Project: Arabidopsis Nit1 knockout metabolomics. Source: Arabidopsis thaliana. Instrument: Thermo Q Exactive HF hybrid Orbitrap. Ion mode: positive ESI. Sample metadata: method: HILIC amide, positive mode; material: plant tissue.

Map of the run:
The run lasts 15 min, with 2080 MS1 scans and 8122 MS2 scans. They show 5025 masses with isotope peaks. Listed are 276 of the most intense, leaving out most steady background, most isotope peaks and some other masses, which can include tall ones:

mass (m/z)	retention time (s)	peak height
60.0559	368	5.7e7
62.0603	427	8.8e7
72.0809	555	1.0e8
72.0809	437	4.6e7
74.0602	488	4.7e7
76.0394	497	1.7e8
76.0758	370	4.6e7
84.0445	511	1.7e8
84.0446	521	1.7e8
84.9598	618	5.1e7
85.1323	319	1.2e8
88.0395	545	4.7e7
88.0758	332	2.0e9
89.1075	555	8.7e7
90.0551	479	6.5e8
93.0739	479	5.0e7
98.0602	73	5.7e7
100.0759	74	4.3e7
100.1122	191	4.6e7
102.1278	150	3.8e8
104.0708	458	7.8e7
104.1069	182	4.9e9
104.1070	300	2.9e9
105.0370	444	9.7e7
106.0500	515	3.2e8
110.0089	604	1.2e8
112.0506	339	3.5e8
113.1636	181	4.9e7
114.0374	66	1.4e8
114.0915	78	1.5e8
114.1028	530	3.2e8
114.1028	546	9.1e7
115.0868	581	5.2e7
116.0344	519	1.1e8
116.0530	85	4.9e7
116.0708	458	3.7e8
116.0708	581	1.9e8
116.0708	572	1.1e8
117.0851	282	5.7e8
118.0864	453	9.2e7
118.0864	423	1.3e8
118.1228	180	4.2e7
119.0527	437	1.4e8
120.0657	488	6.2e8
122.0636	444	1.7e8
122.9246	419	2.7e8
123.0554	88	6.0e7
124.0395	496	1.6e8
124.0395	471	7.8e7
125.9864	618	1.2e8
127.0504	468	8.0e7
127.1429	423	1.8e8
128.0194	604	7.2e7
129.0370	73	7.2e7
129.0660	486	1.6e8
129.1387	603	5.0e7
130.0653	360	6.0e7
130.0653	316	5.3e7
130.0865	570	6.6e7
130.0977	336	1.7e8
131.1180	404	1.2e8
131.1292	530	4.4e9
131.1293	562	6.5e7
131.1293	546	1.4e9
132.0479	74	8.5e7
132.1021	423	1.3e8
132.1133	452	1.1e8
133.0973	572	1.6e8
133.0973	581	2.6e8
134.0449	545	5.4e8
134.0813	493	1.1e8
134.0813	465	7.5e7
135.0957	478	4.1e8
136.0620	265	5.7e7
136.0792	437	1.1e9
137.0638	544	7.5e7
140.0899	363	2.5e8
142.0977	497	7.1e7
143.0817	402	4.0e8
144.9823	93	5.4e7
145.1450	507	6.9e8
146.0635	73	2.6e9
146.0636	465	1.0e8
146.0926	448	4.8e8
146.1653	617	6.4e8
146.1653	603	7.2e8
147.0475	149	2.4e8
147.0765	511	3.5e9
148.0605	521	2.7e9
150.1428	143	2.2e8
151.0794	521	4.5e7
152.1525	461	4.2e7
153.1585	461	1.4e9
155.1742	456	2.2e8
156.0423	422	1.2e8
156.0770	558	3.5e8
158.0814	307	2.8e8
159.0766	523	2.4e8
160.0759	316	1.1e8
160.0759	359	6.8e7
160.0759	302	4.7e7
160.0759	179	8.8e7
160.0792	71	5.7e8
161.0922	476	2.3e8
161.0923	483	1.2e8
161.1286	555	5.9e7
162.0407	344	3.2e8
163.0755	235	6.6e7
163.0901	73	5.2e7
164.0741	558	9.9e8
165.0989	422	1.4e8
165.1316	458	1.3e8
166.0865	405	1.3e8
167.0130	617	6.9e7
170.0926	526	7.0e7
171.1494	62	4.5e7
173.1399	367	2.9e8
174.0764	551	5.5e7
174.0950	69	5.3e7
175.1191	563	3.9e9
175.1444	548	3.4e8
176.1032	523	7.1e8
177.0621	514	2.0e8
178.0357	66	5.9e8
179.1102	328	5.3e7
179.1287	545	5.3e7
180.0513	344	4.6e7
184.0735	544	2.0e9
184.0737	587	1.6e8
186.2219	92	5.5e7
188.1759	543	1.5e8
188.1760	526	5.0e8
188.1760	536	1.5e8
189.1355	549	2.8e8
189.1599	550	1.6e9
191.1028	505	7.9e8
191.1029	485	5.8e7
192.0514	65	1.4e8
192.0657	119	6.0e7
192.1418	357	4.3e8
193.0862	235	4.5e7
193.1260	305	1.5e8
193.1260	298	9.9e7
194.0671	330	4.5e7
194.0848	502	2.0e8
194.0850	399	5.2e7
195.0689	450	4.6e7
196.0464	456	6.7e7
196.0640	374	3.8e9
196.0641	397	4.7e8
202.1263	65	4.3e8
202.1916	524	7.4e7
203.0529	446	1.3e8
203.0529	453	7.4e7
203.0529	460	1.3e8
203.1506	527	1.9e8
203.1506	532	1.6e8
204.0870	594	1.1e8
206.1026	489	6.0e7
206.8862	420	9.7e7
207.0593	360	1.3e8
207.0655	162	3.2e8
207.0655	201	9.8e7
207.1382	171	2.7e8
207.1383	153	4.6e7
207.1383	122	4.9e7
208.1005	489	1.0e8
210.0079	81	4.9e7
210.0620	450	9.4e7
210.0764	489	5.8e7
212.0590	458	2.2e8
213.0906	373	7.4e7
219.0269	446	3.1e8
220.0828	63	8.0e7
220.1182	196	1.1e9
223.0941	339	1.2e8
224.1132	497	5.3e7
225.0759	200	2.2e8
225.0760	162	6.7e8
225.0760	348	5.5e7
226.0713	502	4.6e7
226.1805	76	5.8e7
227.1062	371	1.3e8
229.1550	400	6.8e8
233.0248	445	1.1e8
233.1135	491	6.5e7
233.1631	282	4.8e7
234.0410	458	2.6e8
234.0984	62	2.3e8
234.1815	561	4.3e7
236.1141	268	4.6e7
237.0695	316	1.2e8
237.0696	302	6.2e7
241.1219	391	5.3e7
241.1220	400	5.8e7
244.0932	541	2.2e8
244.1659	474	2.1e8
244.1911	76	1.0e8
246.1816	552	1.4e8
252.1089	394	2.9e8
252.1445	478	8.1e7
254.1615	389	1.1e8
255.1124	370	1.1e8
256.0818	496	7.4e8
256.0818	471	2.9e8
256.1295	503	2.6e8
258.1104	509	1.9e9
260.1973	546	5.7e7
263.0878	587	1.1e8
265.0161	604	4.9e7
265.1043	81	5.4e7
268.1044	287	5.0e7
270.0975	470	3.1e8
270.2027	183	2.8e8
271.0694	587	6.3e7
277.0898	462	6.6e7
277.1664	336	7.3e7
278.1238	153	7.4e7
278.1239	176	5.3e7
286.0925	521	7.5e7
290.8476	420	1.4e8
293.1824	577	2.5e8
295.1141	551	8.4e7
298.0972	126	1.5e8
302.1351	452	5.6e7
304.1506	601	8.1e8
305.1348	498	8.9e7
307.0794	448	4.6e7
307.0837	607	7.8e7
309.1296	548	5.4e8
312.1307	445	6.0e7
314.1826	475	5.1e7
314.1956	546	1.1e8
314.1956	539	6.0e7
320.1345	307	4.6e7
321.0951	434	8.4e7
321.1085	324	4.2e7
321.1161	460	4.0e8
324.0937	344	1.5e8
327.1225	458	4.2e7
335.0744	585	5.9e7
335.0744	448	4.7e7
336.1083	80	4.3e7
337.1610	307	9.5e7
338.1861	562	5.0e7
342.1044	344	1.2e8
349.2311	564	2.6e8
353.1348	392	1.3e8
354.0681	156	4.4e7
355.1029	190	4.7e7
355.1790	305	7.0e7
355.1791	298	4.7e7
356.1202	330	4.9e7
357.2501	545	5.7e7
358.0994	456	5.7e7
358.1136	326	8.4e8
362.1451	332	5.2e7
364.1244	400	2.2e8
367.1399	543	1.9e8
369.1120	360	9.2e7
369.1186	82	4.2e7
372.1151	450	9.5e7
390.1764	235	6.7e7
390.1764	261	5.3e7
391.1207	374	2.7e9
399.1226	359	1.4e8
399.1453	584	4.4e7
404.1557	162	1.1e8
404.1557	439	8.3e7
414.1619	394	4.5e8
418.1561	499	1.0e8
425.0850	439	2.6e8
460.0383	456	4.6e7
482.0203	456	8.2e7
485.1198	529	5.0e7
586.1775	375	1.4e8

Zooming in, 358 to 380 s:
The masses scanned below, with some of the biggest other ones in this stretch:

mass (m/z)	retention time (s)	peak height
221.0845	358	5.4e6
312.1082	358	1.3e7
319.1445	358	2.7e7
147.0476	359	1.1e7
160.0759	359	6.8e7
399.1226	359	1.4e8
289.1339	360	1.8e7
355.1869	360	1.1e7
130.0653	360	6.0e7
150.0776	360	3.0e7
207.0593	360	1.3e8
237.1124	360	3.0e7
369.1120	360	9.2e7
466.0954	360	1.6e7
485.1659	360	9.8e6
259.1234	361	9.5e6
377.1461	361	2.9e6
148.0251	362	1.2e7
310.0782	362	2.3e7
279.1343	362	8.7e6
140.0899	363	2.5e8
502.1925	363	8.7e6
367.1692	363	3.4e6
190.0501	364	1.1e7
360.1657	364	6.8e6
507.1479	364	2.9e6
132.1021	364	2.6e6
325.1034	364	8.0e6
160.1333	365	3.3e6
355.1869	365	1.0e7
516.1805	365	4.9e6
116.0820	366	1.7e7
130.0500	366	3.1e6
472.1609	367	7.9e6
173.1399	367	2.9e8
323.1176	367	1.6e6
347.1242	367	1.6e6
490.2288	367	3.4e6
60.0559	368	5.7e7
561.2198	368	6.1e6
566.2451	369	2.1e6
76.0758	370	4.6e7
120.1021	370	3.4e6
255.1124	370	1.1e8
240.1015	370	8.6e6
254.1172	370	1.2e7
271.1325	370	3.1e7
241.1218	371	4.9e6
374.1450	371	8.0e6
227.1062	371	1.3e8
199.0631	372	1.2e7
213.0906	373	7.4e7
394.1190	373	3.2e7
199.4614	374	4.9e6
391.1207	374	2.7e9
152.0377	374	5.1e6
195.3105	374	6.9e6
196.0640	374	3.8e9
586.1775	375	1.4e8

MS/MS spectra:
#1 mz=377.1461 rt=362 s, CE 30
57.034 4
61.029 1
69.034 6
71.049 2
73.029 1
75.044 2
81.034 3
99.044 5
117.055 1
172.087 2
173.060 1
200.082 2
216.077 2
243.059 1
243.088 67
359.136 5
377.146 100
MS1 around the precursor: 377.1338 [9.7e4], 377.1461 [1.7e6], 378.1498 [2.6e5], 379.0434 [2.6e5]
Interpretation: C17H20N4O6, seen as [M+H]+. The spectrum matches Riboflavin, Cc1cc2nc3c(O)nc(=O)nc-3n(CC(O)C(O)C(O)CO)c2cc1C (MSI level 2).
Peaks: 377.146 precursor; 359.136 C17H19N4O5+ loss of H2O; 243.088 C12H11N4O2+ loss of C5H10O4; 216.077 C11H10N3O2+ loss of C6H11NO4; 200.082 C11H10N3O+ loss of C6H11NO5; 172.087 C10H10N3+; 117.055 C5H9O3+; 99.044 C5H7O2+; 81.034 C5H5O+; 75.044 C3H7O2+; 73.029 C3H5O2+; 71.049 C4H7O+; 69.034 C4H5O+; 61.029 C2H5O2+; 57.034 C3H5O+

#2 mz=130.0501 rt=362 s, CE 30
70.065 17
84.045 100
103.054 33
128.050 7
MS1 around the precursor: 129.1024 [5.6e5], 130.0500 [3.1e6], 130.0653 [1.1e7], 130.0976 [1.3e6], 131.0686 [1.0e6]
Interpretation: Ion formula C5H8NO3+; adduct and structure open. Possibly formed in the source. Confidence 1.00.
Peaks: 84.045 C4H6NO+ loss of CH2O2

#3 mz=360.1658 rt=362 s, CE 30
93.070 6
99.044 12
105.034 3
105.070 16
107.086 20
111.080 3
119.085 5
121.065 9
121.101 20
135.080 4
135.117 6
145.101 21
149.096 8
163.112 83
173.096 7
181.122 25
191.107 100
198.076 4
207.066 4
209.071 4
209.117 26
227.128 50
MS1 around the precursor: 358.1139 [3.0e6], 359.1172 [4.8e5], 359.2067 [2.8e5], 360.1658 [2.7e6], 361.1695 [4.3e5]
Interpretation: Ion formula C16H26NO8+; adduct and structure open. Confidence 0.98.
Peaks: 227.128 C12H19O4+ loss of C4H7NO4; 209.117 C12H17O3+ loss of C4H9NO5; 191.107 C12H15O2+ loss of C4H11NO6; 181.122 C11H17O2+ loss of C5H9NO6; 173.096 C12H13O+; 163.112 C11H15O+ loss of C5H11NO7; 149.096 C10H13O+; 145.101 C11H13+; 135.117 C10H15+; 135.080 C9H11O+; 121.101 C9H13+; 121.065 C8H9O+; 119.085 C9H11+; 107.086 C8H11+; 105.070 C8H9+; 99.044 C5H7O2+; 93.070 C7H9+

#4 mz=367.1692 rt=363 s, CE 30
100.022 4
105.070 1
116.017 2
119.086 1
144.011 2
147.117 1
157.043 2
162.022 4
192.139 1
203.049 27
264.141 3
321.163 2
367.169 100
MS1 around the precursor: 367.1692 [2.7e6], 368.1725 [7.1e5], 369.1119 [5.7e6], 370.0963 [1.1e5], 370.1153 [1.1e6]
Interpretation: Ion formula C18H27N2O4S+; adduct and structure open. Confidence 0.96.
Peaks: 367.169 precursor; 321.163 C17H25N2O2S+ loss of CH2O2; 264.141 C15H22NOS+ loss of C3H5NO3; 203.049 C7H11N2O3S+ loss of C11H16O; 162.022 C5H8NO3S+; 157.043 C6H9N2OS+; 147.117 C11H15+; 144.011 C5H6NO2S+; 116.017 C4H6NOS+; 105.070 C8H9+; 100.022 C4H6NS+

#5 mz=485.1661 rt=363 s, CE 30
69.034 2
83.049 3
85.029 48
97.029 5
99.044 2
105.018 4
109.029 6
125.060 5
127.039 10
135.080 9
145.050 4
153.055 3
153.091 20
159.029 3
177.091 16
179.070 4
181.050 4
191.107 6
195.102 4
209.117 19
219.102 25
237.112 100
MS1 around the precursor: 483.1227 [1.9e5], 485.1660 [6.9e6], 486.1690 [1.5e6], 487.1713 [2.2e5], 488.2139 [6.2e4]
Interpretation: C22H29O12+; most likely C22H28O12 as [M+H]+. No structure assigned. Confidence 0.94.
Peaks: 237.112 C13H17O4+; 219.102 C13H15O3+; 209.117 C12H17O3+; 195.102 C11H15O3+; 191.107 C12H15O2+; 177.091 C11H13O2+; 153.091 C9H13O2+; 145.050 C6H9O4+; 135.080 C9H11O+; 127.039 C6H7O3+; 125.060 C7H9O2+; 109.029 C6H5O2+; 97.029 C5H5O2+; 85.029 C4H5O2+

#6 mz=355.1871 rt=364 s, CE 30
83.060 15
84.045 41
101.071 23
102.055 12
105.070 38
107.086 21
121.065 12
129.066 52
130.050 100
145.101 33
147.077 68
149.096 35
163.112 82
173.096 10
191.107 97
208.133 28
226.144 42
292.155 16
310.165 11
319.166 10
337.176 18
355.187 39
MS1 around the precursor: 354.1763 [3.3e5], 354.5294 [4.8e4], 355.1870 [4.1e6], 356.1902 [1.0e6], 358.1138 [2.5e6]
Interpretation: C17H27N2O6+; most likely C17H26N2O6 as [M+H]+. No structure assigned. Confidence 0.78.
Peaks: 355.187 precursor; 337.176 C17H25N2O5+ loss of H2O; 319.166 C17H23N2O4+ loss of 2 H2O; 310.165 C16H24NO5+ loss of CH3NO; 292.155 C16H22NO4+ loss of CH5NO2; 226.144 C12H20NO3+ loss of C5H7NO3; 208.133 C12H18NO2+ loss of C5H9NO4; 191.107 C12H15O2+ loss of C5H12N2O4; 173.096 C12H13O+ loss of C5H14N2O5; 163.112 C11H15O+ loss of C6H12N2O5; 149.096 C10H13O+; 147.077 C5H11N2O3+; 145.101 C11H13+; 130.050 C5H8NO3+; 129.066 C5H9N2O2+; 121.065 C8H9O+; 107.086 C8H11+; 105.070 C8H9+; 102.055 C4H8NO2+; 101.071 C4H9N2O+; 84.045 C4H6NO+; 83.060 C4H7N2+

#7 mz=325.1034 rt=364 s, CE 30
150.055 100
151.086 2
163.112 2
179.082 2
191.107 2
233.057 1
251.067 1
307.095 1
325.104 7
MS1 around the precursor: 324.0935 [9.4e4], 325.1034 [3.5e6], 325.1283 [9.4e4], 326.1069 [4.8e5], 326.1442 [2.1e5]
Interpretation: Ion formula C14H17N2O7+; adduct and structure open. Confidence 0.99.
Peaks: 325.104 precursor; 150.055 C8H8NO2+ loss of C6H9NO5

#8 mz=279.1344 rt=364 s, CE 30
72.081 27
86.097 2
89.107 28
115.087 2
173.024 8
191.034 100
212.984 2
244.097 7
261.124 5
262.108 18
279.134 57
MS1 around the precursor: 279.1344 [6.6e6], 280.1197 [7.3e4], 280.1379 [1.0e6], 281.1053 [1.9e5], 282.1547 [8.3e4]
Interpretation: C14H19N2O4+; most likely C14H18N2O4 as [M+H]+. No structure assigned. Confidence 0.99. Class: Cinnamic acids and derivatives.
Peaks: 279.134 precursor; 262.108 C14H16NO4+ loss of NH3; 261.124 C14H17N2O3+ loss of H2O; 244.097 C14H14NO3+ loss of H2O + NH3; 191.034 C10H7O4+ loss of C4H12N2; 89.107 C4H13N2+ loss of C10H6O4; 72.081 C4H10N+
Structure candidates for C14H18N2O4 [M+H]+, most likely first: NCCCCNC(=O)C=Cc1ccc(O)c(C(=O)O)c1 (in silico) (0.12); not listed (0.88)

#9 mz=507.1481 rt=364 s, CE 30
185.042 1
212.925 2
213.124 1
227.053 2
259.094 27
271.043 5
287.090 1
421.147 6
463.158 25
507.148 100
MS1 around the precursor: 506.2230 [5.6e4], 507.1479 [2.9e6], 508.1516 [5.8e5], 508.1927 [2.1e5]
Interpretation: C22H28NaO12+; most likely C22H28O12 as [M+Na]+. No structure assigned. Confidence 0.99.
Peaks: 507.148 precursor; 463.158 C21H28NaO10+ loss of CO2; 421.147 C19H26NaO9+ loss of C3H2O3; 271.043 C9H12NaO8+; 259.094 C13H16NaO4+; 227.053 C8H12NaO6+

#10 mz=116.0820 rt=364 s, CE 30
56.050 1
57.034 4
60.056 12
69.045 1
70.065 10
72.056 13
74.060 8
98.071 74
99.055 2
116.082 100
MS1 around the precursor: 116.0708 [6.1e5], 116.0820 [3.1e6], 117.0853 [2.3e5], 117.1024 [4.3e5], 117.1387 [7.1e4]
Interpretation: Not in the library, but it fragments like 3-Guanidinopropionic acid (N=C(N)NCCC(=O)O) offset by -15.9949 = -O. (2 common, 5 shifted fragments) Likely C4H9N3O, observed as [M+H]+. Treat the relationship as a lead only.
Peaks: 116.082 precursor; 99.055 C4H7N2O+ loss of NH3; 98.071 C4H8N3+ loss of H2O; 74.060 C3H8NO+ loss of CH2N2; 57.034 C3H5O+ loss of CH5N3; 56.050 C3H6N+ loss of CH4N2O

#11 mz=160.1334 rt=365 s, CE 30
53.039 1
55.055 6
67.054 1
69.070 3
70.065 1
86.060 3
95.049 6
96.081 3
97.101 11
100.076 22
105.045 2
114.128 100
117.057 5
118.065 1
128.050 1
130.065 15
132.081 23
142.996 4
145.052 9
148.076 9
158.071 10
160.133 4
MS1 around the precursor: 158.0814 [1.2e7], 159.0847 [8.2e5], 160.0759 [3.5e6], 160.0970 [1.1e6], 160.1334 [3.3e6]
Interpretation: Ion formula C8H18NO2+; adduct and structure open. Confidence 1.00.
Peaks: 160.133 precursor; 114.128 C7H16N+ loss of CH2O2; 100.076 C5H10NO+ loss of C3H8O; 97.101 C7H13+ loss of CH5NO2; 55.055 C4H7+ loss of C4H11NO2

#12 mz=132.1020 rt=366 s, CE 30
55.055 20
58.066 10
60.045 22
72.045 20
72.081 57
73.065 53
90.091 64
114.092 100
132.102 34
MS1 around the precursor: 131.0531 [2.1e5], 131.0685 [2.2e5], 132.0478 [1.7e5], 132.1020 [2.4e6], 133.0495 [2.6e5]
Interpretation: C6H14NO2+; most likely C6H13NO2 as [M+H]+. No structure assigned. Confidence 0.98.
Peaks: 132.102 precursor; 114.092 C6H12NO+ loss of H2O; 90.091 C4H12NO+ loss of C2H2O; 73.065 C4H9O+ loss of C2H5NO; 72.081 C4H10N+ loss of C2H4O2; 72.045 C3H6NO+ loss of C3H8O; 60.045 C2H6NO+ loss of C4H8O; 58.066 C3H8N+ loss of C3H6O2; 55.055 C4H7+ loss of C2H7NO2
Structure candidates for C6H13NO2 [M+H]+, most likely first: N-(4-hydroxybutyl)acetamide, CC(=O)NCCCCO (0.48); not listed (0.52)

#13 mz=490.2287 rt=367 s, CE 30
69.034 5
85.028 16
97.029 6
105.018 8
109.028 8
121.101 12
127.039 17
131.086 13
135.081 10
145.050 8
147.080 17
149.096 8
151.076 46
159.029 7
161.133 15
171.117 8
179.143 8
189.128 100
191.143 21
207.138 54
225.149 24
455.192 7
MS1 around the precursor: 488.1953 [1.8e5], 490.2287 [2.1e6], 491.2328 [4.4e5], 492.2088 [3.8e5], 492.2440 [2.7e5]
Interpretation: C22H36NO11+; most likely C22H32O11 as [M+NH4]+. No structure assigned. Confidence 0.97.
Peaks: 455.192 C22H31O10+ loss of H2O + NH3; 225.149 C13H21O3+; 207.138 C13H19O2+; 191.143 C13H19O+; 189.128 C13H17O+; 179.143 C12H19O+; 171.117 C13H15+; 161.133 C12H17+; 159.029 C6H7O5+; 151.076 C9H11O2+; 149.096 C10H13O+; 147.080 C10H11O+; 145.050 C6H9O4+; 135.081 C9H11O+; 131.086 C10H11+; 127.039 C6H7O3+; 121.101 C9H13+; 109.028 C6H5O2+; 105.018 C3H5O4+; 97.029 C5H5O2+; 85.028 C4H5O2+; 69.034 C4H5O+

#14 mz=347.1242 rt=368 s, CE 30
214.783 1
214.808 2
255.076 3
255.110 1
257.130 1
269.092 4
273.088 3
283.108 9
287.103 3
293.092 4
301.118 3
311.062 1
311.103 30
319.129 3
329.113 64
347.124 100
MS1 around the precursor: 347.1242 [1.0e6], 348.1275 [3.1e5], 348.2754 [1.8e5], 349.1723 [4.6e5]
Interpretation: C17H19N2O6+; most likely C17H18N2O6 as [M+H]+. No structure assigned. Confidence 0.89.
Peaks: 347.124 precursor; 329.113 C17H17N2O5+ loss of H2O; 319.129 C16H19N2O5+ loss of CO; 311.103 C17H15N2O4+ loss of 2 H2O; 301.118 C16H17N2O4+ loss of CH2O2; 293.092 C17H13N2O3+ loss of 3 H2O; 287.103 C15H15N2O4+ loss of C2H4O2; 283.108 C16H15N2O3+ loss of CH2O2 + H2O; 273.088 C14H13N2O4+ loss of C3H6O2; 269.092 C15H13N2O3+ loss of C2H6O3; 255.076 C14H11N2O3+ loss of C3H8O3
Structure candidates for C17H18N2O6 [M+H]+, most likely first: O=Cc1cc(CCC(=O)O)c(Cc2[nH]c(C=O)cc2CCC(=O)O)[nH]1 (0.21); not listed (0.79)

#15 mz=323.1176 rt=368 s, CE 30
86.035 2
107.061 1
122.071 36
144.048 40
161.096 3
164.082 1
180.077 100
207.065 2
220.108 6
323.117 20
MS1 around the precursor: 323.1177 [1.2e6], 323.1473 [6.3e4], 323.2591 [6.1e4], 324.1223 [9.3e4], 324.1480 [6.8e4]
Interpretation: Best formula C14H18N4O3S as [M+H]+; not identified further.
Peaks: 323.117 precursor; 220.108 C11H14N3O2+ loss of C3H5NOS; 180.077 C8H10N3O2+ loss of C6H9NOS; 144.048 C6H10NOS+ loss of C8H9N3O2; 122.071 C6H8N3+

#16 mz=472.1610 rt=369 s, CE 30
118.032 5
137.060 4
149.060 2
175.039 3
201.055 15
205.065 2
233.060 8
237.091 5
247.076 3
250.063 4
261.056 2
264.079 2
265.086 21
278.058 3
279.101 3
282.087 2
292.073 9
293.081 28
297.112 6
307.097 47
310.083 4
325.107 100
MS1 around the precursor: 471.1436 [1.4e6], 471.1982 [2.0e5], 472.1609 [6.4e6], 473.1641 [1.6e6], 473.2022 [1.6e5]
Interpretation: Ion formula C24H26NO9+; adduct and structure open. Confidence 0.99.
Peaks: 325.107 C19H17O5+ loss of C5H9NO4; 307.097 C19H15O4+ loss of C5H11NO5; 297.112 C18H17O4+ loss of C6H9NO5; 293.081 C18H13O4+ loss of C6H13NO5; 265.086 C17H13O3+; 237.091 C16H13O2+; 233.060 C16H9O2+; 201.055 C12H9O3+

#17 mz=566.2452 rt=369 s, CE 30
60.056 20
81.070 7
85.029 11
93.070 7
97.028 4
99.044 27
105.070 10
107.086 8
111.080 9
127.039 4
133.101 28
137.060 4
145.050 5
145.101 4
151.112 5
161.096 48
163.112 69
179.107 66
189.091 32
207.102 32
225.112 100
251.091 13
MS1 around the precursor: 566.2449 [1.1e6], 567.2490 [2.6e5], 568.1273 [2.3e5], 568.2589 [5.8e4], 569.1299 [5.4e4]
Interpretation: C24H40NO14+; most likely C24H36O14 as [M+NH4]+. No structure assigned. Confidence 0.98.
Peaks: 251.091 C13H15O5+; 225.112 C12H17O4+; 207.102 C12H15O3+; 189.091 C12H13O2+; 179.107 C11H15O2+; 163.112 C11H15O+; 161.096 C11H13O+; 151.112 C10H15O+; 145.101 C11H13+; 145.050 C6H9O4+; 137.060 C8H9O2+; 133.101 C10H13+; 127.039 C6H7O3+; 111.080 C7H11O+; 107.086 C8H11+; 105.070 C8H9+; 99.044 C5H7O2+; 97.028 C5H5O2+; 93.070 C7H9+; 85.029 C4H5O2+; 81.070 C6H9+

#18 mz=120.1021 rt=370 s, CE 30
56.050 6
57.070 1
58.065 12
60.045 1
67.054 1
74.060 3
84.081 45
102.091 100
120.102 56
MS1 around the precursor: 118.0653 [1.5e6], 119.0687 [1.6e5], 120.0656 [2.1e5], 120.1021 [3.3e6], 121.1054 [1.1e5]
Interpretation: C5H14NO2+; most likely C5H13NO2 as [M+H]+. No structure assigned. Confidence 0.97.
Peaks: 120.102 precursor; 102.091 C5H12NO+ loss of H2O; 84.081 C5H10N+ loss of 2 H2O; 58.065 C3H8N+ loss of C2H6O2; 56.050 C3H6N+
Structure candidates for C5H13NO2 [M+H]+, most likely first: 3-(ethylamino)propane-1,2-diol, CCNCC(O)CO (0.16); not listed (0.84)

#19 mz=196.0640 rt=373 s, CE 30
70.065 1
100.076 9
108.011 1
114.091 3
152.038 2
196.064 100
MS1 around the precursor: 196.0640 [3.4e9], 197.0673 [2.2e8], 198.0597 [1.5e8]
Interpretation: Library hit: MES; C6H13NO4S; [M+H]+; O=S(=O)(O)CCN1CCOCC1.
Peaks: 196.064 precursor; 152.038 C4H10NO3S+ loss of C2H4O; 114.091 C6H12NO+ loss of H2O3S; 108.011 C2H6NO2S+ loss of C4H8O2; 100.076 C5H10NO+ methylene-morpholinium; 70.065 C4H8N+ loss of C2H6O4S

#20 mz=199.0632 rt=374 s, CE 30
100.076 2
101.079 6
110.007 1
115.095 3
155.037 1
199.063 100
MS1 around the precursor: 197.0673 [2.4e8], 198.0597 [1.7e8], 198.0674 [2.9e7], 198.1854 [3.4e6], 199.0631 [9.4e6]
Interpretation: Ion formula C6H13FNO3S+; adduct and structure open. The selected precursor is its M+1 isotope peak.

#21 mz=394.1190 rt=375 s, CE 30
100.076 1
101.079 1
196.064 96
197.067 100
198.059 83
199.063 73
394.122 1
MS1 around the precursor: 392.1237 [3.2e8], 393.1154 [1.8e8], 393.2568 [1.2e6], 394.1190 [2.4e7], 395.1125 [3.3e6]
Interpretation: Not annotated.

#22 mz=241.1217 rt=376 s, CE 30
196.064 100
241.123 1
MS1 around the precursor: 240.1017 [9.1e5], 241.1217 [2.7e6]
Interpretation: Ion formula C8H21N2O4S+; adduct and structure open. A better scan would help confirm this. Confidence 0.92.
Peaks: 241.123 precursor; 196.064 C6H14NO4S+ loss of C2H7N

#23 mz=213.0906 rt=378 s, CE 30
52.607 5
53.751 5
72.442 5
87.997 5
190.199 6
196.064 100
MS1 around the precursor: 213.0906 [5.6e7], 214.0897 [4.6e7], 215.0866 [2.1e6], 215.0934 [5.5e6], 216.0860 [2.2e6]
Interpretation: Appears at about the same time as scan 19, and the two masses fit one molecule, C6H13NO4S, as [M+H]+ there and [M+NH4]+ here. The ion is then C6H17N2O4S+.
Peaks: 196.064 C6H14NO4S+ loss of NH3

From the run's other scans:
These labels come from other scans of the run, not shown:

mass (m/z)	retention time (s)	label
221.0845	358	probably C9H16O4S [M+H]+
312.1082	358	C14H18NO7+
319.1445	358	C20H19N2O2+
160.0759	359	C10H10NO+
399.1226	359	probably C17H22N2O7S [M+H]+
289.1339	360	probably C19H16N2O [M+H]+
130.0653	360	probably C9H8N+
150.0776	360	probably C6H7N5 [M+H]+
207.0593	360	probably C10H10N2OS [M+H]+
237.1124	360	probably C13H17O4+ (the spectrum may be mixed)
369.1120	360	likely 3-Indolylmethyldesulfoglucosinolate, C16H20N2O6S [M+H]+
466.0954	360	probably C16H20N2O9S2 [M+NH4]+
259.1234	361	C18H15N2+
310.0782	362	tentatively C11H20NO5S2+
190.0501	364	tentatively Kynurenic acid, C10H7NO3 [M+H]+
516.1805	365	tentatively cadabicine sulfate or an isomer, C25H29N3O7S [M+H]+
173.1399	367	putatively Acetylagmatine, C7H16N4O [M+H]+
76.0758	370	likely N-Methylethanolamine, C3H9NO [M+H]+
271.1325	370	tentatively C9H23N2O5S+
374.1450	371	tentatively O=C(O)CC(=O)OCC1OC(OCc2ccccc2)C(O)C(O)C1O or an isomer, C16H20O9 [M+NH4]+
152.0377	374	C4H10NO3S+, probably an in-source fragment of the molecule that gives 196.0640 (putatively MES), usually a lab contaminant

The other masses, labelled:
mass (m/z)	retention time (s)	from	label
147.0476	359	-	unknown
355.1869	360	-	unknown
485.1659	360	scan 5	probably C22H28O12 [M+H]+
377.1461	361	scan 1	putatively Riboflavin, C17H20N4O6 [M+H]+
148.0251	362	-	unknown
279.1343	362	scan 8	probably C14H18N2O4 [M+H]+
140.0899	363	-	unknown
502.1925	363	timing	probably [M+NH4]+ of the molecule that gives 507.1479 (C22H28O12)
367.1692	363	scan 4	C18H27N2O4S+
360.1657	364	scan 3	C16H26NO8+
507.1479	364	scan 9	probably C22H28O12 [M+Na]+
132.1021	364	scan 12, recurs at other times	probably C6H13NO2 [M+H]+ (perhaps background, or a peak's tail)
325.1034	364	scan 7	C14H17N2O7+
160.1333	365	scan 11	C8H18NO2+
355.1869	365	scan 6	probably C17H26N2O6 [M+H]+
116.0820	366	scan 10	probably C4H9N3O [M+H]+
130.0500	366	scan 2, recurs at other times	C5H8NO3+ (perhaps background, or a peak's tail)
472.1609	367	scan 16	C24H26NO9+
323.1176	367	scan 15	probably C14H18N4O3S [M+H]+
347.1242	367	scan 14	probably C17H18N2O6 [M+H]+
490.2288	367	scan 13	probably C22H32O11 [M+NH4]+
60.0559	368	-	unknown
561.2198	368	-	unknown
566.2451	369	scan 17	probably C24H36O14 [M+NH4]+
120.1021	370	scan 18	probably C5H13NO2 [M+H]+
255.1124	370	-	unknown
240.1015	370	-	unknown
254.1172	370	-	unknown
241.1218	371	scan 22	probably C8H21N2O4S+
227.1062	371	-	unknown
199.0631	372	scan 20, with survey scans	probably an isotope peak of 196.0640
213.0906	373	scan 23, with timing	probably [M+NH4]+ of the molecule that gives 196.0640 (putatively MES), usually a lab contaminant
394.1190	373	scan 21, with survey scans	probably an isotope peak of 391.1207
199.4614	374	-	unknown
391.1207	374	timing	probably [2M+H]+ of the molecule that gives 196.0640 (putatively MES), usually a lab contaminant
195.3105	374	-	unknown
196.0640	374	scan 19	putatively MES, C6H13NO4S [M+H]+, usually a lab contaminant
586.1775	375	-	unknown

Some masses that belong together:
- At 364 s, 2 masses probably come from one molecule, C22H28O12: 507.1479 [M+Na]+ and 502.1925 [M+NH4]+.
- At 374 s, 4 masses probably come from one molecule, putatively MES (C6H13NO4S), usually a lab contaminant: 196.0640 [M+H]+, 213.0906 [M+NH4]+, 391.1207 [2M+H]+ and 152.0377 fragment.